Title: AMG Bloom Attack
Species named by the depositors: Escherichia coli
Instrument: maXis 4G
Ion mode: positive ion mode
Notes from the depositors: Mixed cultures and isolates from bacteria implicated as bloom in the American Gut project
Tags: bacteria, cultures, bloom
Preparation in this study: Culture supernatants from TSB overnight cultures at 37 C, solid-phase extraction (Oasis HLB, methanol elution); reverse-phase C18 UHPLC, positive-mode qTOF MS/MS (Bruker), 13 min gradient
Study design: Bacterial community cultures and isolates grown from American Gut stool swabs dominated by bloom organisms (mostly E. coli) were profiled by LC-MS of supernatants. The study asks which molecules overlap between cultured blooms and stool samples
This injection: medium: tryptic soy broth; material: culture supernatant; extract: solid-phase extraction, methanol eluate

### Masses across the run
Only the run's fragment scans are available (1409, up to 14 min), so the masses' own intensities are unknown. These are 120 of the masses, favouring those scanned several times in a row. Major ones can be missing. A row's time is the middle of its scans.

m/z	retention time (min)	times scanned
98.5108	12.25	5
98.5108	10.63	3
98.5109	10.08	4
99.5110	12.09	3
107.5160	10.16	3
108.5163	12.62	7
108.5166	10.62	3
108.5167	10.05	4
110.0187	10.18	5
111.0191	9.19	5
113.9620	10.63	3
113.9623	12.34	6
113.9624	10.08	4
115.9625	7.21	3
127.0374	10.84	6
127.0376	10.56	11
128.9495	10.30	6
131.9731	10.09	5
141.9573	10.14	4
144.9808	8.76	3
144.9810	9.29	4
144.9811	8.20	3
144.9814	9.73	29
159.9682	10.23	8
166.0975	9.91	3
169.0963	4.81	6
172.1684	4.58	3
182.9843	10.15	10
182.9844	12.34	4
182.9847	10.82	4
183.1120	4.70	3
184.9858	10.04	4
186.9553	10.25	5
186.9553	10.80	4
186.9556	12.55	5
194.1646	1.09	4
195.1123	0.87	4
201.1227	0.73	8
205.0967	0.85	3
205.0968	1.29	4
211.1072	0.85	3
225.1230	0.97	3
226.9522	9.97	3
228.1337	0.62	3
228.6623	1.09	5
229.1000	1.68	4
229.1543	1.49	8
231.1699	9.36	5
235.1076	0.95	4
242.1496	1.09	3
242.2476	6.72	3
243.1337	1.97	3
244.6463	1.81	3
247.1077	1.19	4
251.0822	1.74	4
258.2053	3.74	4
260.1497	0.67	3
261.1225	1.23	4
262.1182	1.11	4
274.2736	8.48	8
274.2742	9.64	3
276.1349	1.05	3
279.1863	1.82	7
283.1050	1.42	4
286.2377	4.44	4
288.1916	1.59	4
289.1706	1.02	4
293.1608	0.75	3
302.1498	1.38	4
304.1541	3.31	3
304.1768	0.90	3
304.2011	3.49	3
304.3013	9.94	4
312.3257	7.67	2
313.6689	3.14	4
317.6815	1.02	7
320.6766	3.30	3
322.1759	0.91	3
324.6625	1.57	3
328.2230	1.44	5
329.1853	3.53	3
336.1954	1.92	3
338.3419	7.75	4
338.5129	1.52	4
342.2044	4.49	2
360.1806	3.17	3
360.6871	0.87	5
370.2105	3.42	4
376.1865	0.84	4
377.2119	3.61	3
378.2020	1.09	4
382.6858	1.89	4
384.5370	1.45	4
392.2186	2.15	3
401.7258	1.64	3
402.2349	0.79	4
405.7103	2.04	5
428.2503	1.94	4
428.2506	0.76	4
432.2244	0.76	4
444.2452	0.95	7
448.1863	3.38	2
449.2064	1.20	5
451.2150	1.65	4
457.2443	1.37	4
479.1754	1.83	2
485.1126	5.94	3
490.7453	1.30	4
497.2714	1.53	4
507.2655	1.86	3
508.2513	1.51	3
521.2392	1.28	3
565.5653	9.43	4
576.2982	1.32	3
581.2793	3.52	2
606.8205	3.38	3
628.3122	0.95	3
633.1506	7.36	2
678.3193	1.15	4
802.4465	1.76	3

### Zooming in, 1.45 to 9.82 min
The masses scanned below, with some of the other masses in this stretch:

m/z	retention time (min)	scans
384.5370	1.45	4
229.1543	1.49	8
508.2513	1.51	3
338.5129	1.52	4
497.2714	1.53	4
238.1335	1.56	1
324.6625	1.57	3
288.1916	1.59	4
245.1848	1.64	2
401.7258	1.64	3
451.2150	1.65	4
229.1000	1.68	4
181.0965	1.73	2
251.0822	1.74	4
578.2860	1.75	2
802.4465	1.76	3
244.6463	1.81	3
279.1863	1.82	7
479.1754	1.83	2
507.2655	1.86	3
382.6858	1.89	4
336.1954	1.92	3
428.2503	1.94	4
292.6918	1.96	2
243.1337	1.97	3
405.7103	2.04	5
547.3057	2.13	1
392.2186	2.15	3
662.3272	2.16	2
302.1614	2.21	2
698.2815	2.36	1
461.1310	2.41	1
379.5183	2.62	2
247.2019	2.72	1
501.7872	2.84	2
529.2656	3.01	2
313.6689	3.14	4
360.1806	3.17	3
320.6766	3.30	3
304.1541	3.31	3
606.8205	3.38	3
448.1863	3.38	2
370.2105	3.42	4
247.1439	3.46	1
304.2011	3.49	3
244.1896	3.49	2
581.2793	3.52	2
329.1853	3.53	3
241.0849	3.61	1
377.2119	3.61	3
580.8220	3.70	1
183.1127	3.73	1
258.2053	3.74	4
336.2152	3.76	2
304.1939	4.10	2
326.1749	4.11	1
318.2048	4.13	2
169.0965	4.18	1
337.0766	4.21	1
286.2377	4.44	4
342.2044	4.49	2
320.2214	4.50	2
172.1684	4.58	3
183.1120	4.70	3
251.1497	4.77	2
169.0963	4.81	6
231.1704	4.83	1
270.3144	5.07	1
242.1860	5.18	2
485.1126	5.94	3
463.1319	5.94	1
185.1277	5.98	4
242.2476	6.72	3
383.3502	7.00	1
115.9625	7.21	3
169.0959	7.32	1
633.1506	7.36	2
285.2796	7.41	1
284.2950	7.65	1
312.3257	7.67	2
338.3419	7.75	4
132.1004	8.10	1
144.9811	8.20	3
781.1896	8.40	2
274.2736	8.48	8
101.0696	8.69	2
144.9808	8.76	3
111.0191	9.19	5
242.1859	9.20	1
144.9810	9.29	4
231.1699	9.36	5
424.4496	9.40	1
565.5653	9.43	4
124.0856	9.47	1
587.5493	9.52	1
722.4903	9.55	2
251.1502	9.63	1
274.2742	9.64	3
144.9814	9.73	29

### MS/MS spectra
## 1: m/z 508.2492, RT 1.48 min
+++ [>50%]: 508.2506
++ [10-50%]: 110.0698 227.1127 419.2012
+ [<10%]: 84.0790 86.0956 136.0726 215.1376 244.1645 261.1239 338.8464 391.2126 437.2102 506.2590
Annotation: Best ion formula, uncertain: C22H34N7O7+. (p = 0.67).
Peaks: 84.0790 C5H10N+ | 86.0956 C5H12N+ | 110.0698 C5H8N3+ | 215.1376 C10H19N2O3+ | 244.1645 C11H22N3O3+ | 391.2126 C16H31N4O7+ | 419.2012 C19H27N6O5+ | 437.2102 C19H29N6O6+ | 508.2506 C22H34N7O7+ precursor

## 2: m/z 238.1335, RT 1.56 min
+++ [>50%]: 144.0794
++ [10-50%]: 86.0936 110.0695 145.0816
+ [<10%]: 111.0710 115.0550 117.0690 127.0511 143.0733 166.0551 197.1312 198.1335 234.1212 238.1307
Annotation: Candidate ion formulas, none certain: C15H16N3+, score 0.49.

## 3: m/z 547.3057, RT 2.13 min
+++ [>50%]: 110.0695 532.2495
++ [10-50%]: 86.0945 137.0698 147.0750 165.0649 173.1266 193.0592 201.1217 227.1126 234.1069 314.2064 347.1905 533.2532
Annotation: C23H43N6O9+; most likely C23H42N6O9 as [M+H]+. No structure assigned. (p = 0.93).
Peaks: 86.0945 C5H12N+ | 110.0695 C5H8N3+ | 137.0698 C7H9N2O+ | 147.0750 C5H11N2O3+ | 165.0649 C8H9N2O2+ | 173.1266 C8H17N2O2+ | 193.0592 C9H9N2O3+ | 201.1217 C9H17N2O3+ | 234.1069 C8H16N3O5+ | 347.1905 C14H27N4O6+

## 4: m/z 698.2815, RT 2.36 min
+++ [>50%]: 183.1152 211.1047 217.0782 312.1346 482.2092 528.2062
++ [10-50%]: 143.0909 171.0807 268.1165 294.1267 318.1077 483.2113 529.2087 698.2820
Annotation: Unknown.

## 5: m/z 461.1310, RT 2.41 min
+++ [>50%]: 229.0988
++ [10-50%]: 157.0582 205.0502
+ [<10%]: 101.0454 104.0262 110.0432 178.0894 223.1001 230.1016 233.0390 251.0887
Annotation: Candidate ion formulas, none certain: C21H25N4O4S2+, score 0.16.

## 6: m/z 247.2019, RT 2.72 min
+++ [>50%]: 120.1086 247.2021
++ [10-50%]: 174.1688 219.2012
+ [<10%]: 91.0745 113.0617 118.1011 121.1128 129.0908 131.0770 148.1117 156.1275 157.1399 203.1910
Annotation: Fragments with one fitting formula: 91.0745 C4H11O2+.

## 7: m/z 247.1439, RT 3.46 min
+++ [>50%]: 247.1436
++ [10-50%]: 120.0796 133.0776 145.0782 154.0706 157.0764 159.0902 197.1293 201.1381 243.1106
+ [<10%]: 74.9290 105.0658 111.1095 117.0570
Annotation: Best ion formula, uncertain: C14H19N2O2+.

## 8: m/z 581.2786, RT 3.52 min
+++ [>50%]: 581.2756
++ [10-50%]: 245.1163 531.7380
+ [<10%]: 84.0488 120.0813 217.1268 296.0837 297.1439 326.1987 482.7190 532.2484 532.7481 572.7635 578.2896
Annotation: Unassigned.

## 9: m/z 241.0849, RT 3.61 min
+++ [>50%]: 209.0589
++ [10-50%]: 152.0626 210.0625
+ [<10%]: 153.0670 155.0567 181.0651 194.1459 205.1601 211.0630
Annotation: C15H13O3+; most likely C15H12O3 as [M+H]+. No structure assigned. A better scan would help confirm this. (p = 0.81).
Peaks: 153.0670 C12H9+ | 209.0589 C14H9O2+
Chance of each structure for C15H12O3 [M+H]+: Methyl 2-benzoylbenzoate, COC(=O)c1ccccc1C(=O)c1ccccc1, p=0.17 | methyl 2-(4-formylphenyl)benzoate, COC(=O)c1ccccc1-c1ccc(C=O)cc1, p=0.03 | methyl 2-(2-formylphenyl)benzoate, COC(=O)c1ccccc1-c1ccccc1C=O, p=0.03 | something else, p=0.77

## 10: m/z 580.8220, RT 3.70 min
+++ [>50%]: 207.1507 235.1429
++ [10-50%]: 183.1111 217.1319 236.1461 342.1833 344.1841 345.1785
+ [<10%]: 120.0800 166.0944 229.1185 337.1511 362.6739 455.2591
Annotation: Fragments with one fitting formula: 120.0800 C8H10N+.

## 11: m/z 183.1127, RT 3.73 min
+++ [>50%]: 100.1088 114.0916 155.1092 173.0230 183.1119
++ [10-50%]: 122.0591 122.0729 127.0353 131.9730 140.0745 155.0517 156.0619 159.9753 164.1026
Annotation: Best ion formula, uncertain: C9H15N2O2+. A better scan would help confirm this.

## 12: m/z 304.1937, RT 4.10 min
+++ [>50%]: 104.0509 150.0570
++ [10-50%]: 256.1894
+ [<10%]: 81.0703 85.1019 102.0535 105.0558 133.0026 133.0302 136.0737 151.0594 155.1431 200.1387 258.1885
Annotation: [M+H]+ of C15H29NO3S; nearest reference CCCCCCCCCC(=O)NC(CCSC)C(=O)O, or a close isomer.
Peaks: 81.0703 C6H9+ | 85.1019 C6H13+ | 102.0535 C4H8NO2+ | 104.0509 C4H10NS+ | 133.0302 C5H9O2S+ | 150.0570 C5H12NO2S+ | 155.1431 C10H19O+ | 256.1894 C14H26NO3+ | 258.1885 C14H28NOS+

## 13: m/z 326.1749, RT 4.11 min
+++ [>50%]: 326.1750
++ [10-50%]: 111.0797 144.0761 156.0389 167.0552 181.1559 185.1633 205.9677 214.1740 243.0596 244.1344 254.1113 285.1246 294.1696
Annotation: Elutes with scan 12, and together they fit one molecule, C15H29NO3S, as [M+H]+ there and [M+Na]+ here. That would make the ion C15H29NNaO3S+.

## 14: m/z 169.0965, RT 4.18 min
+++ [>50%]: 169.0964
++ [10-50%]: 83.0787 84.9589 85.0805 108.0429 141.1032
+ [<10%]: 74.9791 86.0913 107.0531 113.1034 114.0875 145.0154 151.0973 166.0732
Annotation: Best ion formula, uncertain: C8H13N2O2+. A better scan would help confirm this.

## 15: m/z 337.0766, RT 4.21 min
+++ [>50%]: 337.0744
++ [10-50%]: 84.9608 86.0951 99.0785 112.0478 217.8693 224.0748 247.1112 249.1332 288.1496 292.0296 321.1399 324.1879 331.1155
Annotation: Fragments with one fitting formula: 86.0951 C5H12N+. Often a marker: 86.0951 (leucine or isoleucine immonium); isomers are possible.

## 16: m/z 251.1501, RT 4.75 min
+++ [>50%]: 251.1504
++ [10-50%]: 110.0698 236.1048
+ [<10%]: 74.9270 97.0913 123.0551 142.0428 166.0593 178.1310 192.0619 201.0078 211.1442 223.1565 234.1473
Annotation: Best ion formula, uncertain: C12H19N4O2+. A better scan would help confirm this.

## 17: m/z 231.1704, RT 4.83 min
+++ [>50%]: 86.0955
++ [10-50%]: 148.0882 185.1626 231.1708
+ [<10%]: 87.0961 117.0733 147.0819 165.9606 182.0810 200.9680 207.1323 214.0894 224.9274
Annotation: [M+H]+ of C11H22N2O3; a weak lead is H-Ile-Val-OH, CCC(C)C(N)C(=O)NC(C(=O)O)C(C)C or something close to it. (p = 0.54). Class: Carboxylic acids and derivatives. A better scan would help confirm this.
Peaks: 86.0955 C5H12N+ | 185.1626 C10H21N2O+ | 231.1708 C11H23N2O3+ precursor
Chance of each structure for C11H22N2O3 [M+H]+: H-Ile-Val-OH, CCC(C)C(N)C(=O)NC(C(=O)O)C(C)C, p=0.47 | Leucylvaline, CC(C)CC(N)C(=O)NC(C(=O)O)C(C)C, p=0.06 | something else, p=0.47

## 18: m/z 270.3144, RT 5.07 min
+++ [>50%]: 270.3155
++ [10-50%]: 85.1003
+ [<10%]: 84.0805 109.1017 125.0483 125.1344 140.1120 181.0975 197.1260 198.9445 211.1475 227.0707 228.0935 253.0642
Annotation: Best ion formula, uncertain: C18H40N+.

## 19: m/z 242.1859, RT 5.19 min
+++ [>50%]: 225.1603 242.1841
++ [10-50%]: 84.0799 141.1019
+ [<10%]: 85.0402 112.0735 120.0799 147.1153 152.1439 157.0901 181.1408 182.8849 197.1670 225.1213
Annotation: Best ion formula, uncertain: C12H24N3O2+. (p = 0.60).
Peaks: 84.0799 C5H10N+ | 85.0402 C3H5N2O+ | 112.0735 C6H10NO+ | 120.0799 C8H10N+ | 141.1019 C7H13N2O+ | 147.1153 C11H15+ | 225.1603 C12H21N2O2+ | 242.1841 C12H24N3O2+ precursor

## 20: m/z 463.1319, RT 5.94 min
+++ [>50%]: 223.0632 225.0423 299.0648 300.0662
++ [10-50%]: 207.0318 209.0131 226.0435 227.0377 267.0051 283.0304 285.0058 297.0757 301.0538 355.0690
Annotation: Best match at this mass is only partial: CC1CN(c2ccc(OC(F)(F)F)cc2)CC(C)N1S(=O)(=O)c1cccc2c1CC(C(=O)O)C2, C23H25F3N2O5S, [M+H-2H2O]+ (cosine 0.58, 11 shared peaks).

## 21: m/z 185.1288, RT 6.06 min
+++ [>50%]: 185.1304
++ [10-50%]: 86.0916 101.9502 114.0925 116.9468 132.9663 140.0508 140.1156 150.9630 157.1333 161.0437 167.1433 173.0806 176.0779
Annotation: Losses from the precursor: CO to 157.1333.

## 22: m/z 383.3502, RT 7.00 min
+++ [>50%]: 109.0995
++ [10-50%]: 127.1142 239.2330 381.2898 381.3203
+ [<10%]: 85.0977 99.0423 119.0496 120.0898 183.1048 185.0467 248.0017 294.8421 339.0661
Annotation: Best ion formula, uncertain: C24H47O3+. A better scan would help confirm this. (p = 0.88).
Peaks: 99.0423 C5H7O2+ | 109.0995 C8H13+ | 239.2330 C16H31O+

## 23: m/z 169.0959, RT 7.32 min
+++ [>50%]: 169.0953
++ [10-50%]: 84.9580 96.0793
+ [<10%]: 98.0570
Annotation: Best ion formula, uncertain: C8H13N2O2+. A better scan would help confirm this.

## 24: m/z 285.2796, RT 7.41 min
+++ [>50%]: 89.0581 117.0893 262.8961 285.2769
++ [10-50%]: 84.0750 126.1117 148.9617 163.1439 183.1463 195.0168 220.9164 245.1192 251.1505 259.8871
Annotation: Best ion formula, uncertain: C18H37O2+. Some main peaks are unassigned, so the spectrum may be mixed.

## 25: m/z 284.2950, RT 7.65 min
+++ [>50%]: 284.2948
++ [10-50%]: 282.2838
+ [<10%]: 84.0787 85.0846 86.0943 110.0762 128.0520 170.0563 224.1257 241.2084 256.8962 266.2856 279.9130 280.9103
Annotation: Composition C18H38NO+; not identified further.

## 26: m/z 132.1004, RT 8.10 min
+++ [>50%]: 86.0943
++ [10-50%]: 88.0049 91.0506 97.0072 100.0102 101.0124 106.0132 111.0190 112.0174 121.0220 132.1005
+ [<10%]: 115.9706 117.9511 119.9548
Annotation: Losses from the precursor: CH2O2 to 86.0943. Fragments with one fitting formula: 86.0943 C5H12N+. Often a marker: 86.0943 (leucine or isoleucine immonium); isomers are possible.

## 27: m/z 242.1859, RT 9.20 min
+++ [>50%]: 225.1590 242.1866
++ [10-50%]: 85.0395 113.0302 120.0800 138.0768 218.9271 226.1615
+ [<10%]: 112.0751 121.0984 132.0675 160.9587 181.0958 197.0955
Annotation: C12H24N3O2+; most likely C12H23N3O2 as [M+H]+. No structure assigned. A better scan would help confirm this. (p = 0.74).
Peaks: 85.0395 C3H5N2O+ | 112.0751 C6H10NO+ | 120.0800 C8H10N+ | 225.1590 C12H21N2O2+ | 242.1866 C12H24N3O2+ precursor

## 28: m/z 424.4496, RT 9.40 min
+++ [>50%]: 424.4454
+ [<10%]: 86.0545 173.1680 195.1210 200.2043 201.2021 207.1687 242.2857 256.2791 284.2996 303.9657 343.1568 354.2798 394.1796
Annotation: Best ion formula, uncertain: C28H58NO+. A better scan would help confirm this.

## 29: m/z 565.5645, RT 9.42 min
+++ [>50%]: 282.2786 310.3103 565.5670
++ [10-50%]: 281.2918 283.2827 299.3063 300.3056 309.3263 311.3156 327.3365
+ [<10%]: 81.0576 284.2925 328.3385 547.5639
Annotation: [M+H]+ of C36H72N2O2; probably N-[2-(hexadecanoylamino)ethyl]octadecanamide, CCCCCCCCCCCCCCCCCC(=O)NCCNC(=O)CCCCCCCCCCCCCCC or a near isomer. (p = 0.72).
Peaks: 281.2918 C18H37N2+ | 282.2786 C18H36NO+ | 299.3063 C18H39N2O+ | 309.3263 C20H41N2+ | 310.3103 C20H40NO+ | 327.3365 C20H43N2O+ | 565.5670 C36H73N2O2+ precursor

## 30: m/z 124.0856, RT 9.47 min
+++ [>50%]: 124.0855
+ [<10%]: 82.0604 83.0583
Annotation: Best ion formula, uncertain: C6H10N3+. A better scan would help confirm this. (p = 0.85).
Peaks: 83.0583 C4H7N2+ | 124.0855 C6H10N3+ precursor

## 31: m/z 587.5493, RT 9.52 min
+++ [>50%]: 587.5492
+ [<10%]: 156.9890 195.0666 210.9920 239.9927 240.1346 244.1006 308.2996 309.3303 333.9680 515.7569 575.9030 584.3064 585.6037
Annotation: Composition C36H72N2NaO2+; not identified further. Another ion of the same compound would help confirm this.

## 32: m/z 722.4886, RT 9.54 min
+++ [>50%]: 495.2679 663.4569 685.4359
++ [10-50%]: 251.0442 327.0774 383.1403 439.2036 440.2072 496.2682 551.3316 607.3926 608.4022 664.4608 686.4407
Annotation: Best ion formula, uncertain: C44H69NO5P+.

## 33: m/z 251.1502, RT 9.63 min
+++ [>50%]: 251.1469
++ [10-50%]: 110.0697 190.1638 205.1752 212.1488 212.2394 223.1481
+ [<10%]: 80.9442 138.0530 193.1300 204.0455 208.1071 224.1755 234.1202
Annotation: Best ion formula, uncertain: C12H19N4O2+. A better scan would help confirm this.

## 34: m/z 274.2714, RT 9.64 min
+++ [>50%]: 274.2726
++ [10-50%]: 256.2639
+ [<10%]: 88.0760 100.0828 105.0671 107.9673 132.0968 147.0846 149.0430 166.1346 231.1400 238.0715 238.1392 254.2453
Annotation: Best ion formula, uncertain: C16H36NO2+. A better scan would help confirm this.

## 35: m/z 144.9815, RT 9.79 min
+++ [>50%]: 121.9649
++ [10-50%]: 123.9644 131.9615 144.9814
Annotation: Reads as inorganic or metal-containing ion. (p = 0.80)

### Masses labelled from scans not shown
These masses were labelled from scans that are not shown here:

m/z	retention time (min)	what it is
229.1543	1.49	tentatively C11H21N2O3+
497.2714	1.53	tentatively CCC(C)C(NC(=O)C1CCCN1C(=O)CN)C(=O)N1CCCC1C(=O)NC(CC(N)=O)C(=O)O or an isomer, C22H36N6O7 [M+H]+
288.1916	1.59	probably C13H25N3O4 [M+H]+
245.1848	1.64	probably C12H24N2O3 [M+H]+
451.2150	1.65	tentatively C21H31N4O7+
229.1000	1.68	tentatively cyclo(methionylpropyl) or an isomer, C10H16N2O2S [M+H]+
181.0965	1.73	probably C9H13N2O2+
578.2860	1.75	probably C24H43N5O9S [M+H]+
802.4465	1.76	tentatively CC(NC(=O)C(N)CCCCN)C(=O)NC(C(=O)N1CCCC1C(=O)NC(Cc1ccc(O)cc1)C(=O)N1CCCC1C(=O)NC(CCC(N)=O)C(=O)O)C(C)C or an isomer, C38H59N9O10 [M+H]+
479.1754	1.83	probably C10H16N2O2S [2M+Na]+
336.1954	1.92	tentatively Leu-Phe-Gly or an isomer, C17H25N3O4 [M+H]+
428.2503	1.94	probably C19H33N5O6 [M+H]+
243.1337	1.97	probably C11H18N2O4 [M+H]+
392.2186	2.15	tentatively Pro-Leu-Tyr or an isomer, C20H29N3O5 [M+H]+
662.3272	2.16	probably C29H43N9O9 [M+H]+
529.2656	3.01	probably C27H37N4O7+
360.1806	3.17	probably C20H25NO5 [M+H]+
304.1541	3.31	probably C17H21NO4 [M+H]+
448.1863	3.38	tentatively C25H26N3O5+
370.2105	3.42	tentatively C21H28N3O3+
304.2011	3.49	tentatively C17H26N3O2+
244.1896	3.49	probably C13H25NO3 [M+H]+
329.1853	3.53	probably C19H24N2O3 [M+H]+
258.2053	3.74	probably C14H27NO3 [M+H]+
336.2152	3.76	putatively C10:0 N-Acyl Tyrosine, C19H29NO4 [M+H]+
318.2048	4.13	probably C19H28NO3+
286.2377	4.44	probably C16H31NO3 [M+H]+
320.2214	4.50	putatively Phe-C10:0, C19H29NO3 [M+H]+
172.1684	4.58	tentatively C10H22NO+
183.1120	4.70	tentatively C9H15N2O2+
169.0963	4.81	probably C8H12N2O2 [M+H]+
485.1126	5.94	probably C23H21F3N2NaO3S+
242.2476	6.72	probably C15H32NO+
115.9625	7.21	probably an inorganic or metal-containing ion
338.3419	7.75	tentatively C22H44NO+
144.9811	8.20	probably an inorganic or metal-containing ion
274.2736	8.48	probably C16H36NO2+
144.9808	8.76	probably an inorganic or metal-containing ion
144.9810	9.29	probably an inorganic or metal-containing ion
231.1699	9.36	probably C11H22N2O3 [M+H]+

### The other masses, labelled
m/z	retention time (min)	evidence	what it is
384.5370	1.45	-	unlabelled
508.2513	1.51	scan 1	tentatively C22H34N7O7+
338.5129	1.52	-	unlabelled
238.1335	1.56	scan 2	unlabelled
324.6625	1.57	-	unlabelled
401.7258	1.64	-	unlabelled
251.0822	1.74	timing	probably [M+Na]+ of the molecule that gives 229.1000 (tentatively cyclo(methionylpropyl) or an isomer)
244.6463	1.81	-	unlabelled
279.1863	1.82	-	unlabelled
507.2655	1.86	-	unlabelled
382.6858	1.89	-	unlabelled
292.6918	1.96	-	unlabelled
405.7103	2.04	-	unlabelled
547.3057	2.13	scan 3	probably C23H42N6O9 [M+H]+
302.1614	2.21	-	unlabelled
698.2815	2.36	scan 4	unlabelled
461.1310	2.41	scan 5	unlabelled
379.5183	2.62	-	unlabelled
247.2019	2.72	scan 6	unlabelled
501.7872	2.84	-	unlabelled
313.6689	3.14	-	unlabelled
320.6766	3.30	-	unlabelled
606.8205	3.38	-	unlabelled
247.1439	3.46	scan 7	tentatively C14H19N2O2+
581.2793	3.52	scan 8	unlabelled
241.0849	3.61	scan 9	probably C15H12O3 [M+H]+
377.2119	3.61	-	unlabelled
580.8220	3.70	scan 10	unlabelled
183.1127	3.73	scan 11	tentatively C9H15N2O2+
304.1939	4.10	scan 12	tentatively CCCCCCCCCC(=O)NC(CCSC)C(=O)O or an isomer, C15H29NO3S [M+H]+
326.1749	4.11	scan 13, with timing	probably [M+Na]+ of the molecule that gives 304.1939 (tentatively CCCCCCCCCC(=O)NC(CCSC)C(=O)O or an isomer)
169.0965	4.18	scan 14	tentatively C8H13N2O2+
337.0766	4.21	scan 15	unlabelled
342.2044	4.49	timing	probably [M+Na]+ of the molecule that gives 320.2214 (putatively Phe-C10:0)
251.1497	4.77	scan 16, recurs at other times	tentatively C12H19N4O2+ (perhaps background, or a peak's tail)
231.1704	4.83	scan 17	tentatively H-Ile-Val-OH or an isomer, C11H22N2O3 [M+H]+
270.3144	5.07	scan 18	tentatively C18H40N+
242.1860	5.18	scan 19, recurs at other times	tentatively C12H24N3O2+ (perhaps background, or a peak's tail)
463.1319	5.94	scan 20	unlabelled
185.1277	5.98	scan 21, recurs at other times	unlabelled (perhaps background, or a peak's tail)
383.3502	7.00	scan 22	tentatively C24H47O3+
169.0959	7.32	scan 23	tentatively C8H13N2O2+
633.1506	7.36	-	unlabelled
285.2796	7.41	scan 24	tentatively C18H37O2+ (the spectrum may be mixed)
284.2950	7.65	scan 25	probably C18H38NO+
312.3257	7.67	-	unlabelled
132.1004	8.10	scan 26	unlabelled
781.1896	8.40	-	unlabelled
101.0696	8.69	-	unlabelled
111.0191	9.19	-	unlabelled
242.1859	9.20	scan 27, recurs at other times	probably C12H23N3O2 [M+H]+ (perhaps background, or a peak's tail)
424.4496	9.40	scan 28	tentatively C28H58NO+
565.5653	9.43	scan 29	likely N-[2-(hexadecanoylamino)ethyl]octadecanamide or an isomer, C36H72N2O2 [M+H]+, usually a lab contaminant
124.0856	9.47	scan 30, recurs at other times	tentatively C6H10N3+ (perhaps background, or a peak's tail)
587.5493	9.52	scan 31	probably C36H72N2NaO2+
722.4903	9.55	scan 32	tentatively C44H69NO5P+
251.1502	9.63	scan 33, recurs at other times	tentatively C12H19N4O2+ (perhaps background, or a peak's tail)
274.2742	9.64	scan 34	tentatively C16H36NO2+
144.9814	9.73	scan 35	probably an inorganic or metal-containing ion

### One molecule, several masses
- At 1.68 min, 2 masses probably come from one molecule, tentatively cyclo(methionylpropyl) or an isomer (C10H16N2O2S): 229.1000 [M+H]+ and 251.0822 [M+Na]+.
- At 4.10 min, 2 masses probably come from one molecule, tentatively CCCCCCCCCC(=O)NC(CCSC)C(=O)O or an isomer (C15H29NO3S): 304.1939 [M+H]+ and 326.1749 [M+Na]+.
- At 4.50 min, 2 masses probably come from one molecule, putatively Phe-C10:0 (C19H29NO3): 320.2214 [M+H]+ and 342.2044 [M+Na]+.